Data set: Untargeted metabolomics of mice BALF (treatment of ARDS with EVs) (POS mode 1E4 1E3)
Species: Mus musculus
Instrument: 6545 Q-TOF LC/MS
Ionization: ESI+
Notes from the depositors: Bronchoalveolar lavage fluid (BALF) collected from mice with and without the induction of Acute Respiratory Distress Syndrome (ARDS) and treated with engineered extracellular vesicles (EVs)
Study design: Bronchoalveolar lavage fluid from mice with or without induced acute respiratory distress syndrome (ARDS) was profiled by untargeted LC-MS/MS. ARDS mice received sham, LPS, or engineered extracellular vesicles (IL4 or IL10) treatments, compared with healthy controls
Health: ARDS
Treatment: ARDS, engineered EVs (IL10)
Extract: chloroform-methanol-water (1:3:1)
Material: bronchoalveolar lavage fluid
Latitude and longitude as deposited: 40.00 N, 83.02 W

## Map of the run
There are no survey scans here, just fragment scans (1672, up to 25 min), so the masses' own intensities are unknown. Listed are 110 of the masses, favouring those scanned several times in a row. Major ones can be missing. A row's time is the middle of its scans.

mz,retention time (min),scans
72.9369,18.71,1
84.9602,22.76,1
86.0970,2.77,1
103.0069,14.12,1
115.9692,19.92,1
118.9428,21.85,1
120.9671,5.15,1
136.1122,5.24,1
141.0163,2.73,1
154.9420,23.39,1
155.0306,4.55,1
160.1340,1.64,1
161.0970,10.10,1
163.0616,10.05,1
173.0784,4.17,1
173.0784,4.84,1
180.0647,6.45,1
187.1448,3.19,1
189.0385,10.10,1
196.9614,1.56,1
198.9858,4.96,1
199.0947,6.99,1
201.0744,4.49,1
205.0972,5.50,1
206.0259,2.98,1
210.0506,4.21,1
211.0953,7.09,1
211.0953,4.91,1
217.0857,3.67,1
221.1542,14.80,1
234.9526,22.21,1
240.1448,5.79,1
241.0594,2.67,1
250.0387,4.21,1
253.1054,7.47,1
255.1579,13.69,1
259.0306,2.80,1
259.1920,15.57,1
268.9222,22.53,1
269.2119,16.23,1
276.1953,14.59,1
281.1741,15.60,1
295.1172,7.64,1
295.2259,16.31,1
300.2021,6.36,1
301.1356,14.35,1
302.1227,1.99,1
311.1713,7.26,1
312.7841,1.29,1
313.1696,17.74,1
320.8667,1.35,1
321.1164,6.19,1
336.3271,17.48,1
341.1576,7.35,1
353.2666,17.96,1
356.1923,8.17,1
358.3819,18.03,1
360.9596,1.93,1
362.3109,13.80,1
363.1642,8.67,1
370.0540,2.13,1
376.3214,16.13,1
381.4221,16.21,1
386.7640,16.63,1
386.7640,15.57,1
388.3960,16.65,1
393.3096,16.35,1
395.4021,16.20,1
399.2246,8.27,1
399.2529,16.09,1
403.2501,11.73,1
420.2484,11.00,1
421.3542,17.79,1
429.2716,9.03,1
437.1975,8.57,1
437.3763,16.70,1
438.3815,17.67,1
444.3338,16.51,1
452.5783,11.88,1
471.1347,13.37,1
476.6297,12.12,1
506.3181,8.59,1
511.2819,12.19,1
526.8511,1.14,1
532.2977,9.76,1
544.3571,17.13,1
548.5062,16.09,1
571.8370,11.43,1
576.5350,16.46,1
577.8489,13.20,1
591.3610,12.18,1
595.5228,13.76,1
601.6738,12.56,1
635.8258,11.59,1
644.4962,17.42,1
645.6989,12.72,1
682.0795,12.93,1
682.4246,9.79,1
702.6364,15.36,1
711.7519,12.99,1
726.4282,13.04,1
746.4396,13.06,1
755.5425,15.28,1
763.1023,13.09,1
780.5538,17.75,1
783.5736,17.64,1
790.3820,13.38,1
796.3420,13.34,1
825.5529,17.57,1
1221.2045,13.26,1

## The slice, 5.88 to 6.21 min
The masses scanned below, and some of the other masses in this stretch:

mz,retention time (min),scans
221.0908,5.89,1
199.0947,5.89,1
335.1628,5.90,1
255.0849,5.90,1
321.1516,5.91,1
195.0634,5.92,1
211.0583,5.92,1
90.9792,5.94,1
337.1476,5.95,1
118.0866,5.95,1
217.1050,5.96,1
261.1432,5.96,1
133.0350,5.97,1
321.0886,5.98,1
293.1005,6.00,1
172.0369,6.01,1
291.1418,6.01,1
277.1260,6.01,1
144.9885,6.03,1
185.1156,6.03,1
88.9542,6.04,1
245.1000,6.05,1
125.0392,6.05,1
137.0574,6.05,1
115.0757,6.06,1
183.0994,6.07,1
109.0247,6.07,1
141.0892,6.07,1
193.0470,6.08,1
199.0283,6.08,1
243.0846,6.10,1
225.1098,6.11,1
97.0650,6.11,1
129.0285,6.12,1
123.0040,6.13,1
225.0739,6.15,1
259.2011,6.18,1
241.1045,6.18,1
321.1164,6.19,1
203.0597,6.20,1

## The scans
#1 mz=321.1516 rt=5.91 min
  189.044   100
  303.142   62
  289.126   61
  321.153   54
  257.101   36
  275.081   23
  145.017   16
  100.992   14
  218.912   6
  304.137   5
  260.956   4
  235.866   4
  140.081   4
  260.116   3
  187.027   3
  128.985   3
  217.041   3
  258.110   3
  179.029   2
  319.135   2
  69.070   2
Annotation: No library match. No confident formula. Neutral losses: H2O to 303.142, CH4O to 289.126.

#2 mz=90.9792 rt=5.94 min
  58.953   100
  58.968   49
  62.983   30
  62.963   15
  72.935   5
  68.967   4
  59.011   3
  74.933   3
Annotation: Reads as inorganic or metal-containing ion.

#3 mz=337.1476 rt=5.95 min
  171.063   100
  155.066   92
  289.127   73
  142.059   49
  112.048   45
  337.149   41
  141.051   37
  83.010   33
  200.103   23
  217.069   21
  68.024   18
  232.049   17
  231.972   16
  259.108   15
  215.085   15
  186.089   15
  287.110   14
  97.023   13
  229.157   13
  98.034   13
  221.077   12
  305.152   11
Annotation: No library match. No confident formula.

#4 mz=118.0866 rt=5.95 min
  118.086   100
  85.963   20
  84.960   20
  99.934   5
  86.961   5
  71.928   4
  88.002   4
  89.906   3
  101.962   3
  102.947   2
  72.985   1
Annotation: Reads as inorganic or metal-containing ion.

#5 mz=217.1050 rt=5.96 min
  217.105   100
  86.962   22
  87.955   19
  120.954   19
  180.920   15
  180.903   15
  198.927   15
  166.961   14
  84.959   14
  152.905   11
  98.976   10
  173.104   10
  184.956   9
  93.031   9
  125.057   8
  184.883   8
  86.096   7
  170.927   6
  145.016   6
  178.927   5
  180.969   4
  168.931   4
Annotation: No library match. No confident formula.

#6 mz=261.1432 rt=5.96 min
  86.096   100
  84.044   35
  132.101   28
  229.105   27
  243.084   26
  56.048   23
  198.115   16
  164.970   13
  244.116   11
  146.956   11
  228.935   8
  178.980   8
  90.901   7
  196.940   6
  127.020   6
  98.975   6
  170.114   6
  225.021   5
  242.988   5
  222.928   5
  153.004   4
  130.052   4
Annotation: Ion C11H21N2O5+, likely [M+H]+ of C11H20N2O5; structure open. A better scan would help confirm this.
Peak formulas, by exact mass:
  m/z 84.044 C4H6NO+
  m/z 86.096 C5H12N+
  m/z 132.101 C6H14NO2+

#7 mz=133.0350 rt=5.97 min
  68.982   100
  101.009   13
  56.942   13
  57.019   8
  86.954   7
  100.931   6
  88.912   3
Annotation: Reads as magnesium adduct ion (MgC3H9O4+).

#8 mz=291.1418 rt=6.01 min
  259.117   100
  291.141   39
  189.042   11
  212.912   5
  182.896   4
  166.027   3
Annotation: Tentative composition C11H24NaO7+.
Peak formulas, by exact mass:
  m/z 259.117 C10H20NaO6+ (loss of CH4O)
  m/z 291.141 C11H24NaO7+ (precursor)

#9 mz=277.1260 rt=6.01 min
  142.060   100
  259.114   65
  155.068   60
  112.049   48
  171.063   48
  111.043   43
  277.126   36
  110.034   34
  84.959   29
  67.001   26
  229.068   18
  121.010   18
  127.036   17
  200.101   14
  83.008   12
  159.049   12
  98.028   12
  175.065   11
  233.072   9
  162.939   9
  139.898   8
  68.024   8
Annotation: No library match. No confident formula.

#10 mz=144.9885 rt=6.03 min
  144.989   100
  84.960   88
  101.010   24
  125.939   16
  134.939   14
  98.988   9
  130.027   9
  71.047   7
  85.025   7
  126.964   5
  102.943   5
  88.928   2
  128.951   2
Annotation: Reads as inorganic or metal-containing ion.

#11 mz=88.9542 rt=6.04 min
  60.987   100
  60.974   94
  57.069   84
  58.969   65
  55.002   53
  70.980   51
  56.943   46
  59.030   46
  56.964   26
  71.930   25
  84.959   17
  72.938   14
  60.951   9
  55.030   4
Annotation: Reads as inorganic or metal-containing ion.

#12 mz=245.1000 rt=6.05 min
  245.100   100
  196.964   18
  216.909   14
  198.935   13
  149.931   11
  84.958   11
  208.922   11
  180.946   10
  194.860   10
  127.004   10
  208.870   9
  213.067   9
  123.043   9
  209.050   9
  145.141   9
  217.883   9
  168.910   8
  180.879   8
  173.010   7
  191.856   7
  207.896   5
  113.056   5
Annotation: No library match. No confident formula. Neutral losses: C5H8O4 to 113.056.

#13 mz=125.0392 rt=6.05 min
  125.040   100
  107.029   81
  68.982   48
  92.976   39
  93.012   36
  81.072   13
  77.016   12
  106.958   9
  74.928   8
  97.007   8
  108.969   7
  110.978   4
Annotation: Reads as aluminium adduct ion (AlC2H10O4+).

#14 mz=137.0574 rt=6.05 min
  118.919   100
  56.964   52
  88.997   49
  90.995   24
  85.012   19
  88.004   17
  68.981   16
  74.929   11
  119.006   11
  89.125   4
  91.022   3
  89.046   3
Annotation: Composition C6H10NaO2+; not identified further. Another ion of the same compound would help confirm this. Some main peaks are unassigned, so the spectrum may be mixed.

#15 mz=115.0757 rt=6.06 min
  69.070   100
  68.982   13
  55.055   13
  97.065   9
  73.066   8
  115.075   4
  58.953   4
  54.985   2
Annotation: Ion C6H11O2+, likely [M+H]+ of C6H10O2; structure open. Class: Lactones.
Peak formulas, by exact mass:
  m/z 55.055 C4H7+ (loss of C2H4O2)
  m/z 69.070 C5H9+ (loss of CH2O2)
  m/z 73.066 C4H9O+ (loss of C2H2O)
  m/z 97.065 C6H9O+ (loss of H2O)
  m/z 115.075 C6H11O2+ (precursor)
Structure candidates for C6H10O2 [M+H]+, most likely first:
  38% Caprolactone, O=C1CCCCCO1
  7% 5-Hexanolide, CC1CCCC(=O)O1
  5% Gamma-Caprolactone, CCC1CCC(=O)O1
  50% something else

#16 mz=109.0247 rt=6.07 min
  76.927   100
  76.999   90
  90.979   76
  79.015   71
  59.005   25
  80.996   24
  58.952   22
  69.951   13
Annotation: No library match. No confident formula. Neutral losses: CH2O to 79.015, CH4O to 76.999.

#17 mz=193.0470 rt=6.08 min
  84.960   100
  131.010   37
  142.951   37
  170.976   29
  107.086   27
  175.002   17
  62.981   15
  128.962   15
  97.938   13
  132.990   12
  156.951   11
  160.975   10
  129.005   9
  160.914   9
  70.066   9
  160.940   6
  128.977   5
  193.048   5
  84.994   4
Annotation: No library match. No confident formula.

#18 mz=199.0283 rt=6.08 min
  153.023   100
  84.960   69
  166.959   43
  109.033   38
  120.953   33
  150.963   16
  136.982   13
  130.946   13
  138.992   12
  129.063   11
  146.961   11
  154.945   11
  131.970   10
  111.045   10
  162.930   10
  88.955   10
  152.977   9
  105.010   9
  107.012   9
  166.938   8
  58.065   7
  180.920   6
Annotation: Reads as inorganic or metal-containing ion.

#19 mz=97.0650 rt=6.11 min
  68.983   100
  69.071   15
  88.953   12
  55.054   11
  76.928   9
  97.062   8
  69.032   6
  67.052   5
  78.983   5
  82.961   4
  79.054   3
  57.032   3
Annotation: Elutes with scan 15, and together they fit one molecule, C6H10O2, as [M+H]+ there and [M+H-H2O]+ here. The ion is then C6H9O+.

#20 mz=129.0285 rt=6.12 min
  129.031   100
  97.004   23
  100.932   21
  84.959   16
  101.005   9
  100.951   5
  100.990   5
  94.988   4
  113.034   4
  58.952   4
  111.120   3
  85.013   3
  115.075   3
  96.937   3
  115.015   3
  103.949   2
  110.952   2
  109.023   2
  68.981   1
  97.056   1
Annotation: Reads as inorganic or metal-containing ion. A better scan would help confirm this.

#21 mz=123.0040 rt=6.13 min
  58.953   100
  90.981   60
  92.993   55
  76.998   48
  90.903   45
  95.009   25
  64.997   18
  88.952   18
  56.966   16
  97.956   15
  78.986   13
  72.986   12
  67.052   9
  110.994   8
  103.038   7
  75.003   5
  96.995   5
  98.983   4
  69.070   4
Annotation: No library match. No confident formula. Neutral losses: CO to 95.009, CH2O to 92.993, CH2O2 to 76.998.

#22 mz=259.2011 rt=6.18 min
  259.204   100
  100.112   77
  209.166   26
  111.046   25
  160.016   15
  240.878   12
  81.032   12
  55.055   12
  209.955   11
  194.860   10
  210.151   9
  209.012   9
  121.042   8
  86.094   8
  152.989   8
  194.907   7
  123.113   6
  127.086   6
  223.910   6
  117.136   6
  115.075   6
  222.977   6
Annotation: Composition C13H27N2O3+; not identified further. A better scan would help confirm this.

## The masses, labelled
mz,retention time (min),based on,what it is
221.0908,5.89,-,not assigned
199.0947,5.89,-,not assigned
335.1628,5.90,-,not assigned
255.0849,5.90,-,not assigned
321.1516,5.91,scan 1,not assigned
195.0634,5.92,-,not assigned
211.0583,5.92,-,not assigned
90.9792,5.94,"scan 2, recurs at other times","probably an inorganic or metal-containing ion (perhaps background, or a peak's tail)"
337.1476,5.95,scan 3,not assigned
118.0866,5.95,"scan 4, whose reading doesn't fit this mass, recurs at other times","not assigned (perhaps background, or a peak's tail)"
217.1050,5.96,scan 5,not assigned
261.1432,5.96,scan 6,probably C11H20N2O5 [M+H]+
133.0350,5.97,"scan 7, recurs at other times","probably a magnesium adduct ion (perhaps background, or a peak's tail)"
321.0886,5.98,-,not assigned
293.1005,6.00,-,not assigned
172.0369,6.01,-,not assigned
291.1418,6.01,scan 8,tentatively C11H24NaO7+
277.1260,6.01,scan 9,not assigned
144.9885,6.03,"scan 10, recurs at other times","probably an inorganic or metal-containing ion (perhaps background, or a peak's tail)"
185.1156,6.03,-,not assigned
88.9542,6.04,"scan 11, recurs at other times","probably an inorganic or metal-containing ion (perhaps background, or a peak's tail)"
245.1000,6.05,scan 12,not assigned
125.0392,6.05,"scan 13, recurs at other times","probably an aluminium adduct ion (perhaps background, or a peak's tail)"
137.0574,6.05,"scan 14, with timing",probably [M+Na]+ of the molecule that gives 115.0757 (C6H10O2)
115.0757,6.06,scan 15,probably C6H10O2 [M+H]+
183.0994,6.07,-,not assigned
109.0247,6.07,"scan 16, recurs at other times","not assigned (perhaps background, or a peak's tail)"
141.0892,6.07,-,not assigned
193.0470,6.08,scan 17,not assigned
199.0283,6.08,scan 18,probably an inorganic or metal-containing ion
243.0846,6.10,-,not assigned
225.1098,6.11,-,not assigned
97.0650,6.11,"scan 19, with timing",probably [M+H-H2O]+ of the molecule that gives 115.0757 (C6H10O2)
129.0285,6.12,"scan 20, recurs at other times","probably an inorganic or metal-containing ion (perhaps background, or a peak's tail)"
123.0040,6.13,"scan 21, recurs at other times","not assigned (perhaps background, or a peak's tail)"
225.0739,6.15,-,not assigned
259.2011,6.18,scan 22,probably C13H27N2O3+
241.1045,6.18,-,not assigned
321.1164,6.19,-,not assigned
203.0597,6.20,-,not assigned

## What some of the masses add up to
- At 6.06 min, 3 masses probably come from one molecule, C6H10O2: 115.0757 [M+H]+, 137.0574 [M+Na]+ and 97.0650 [M+H-H2O]+.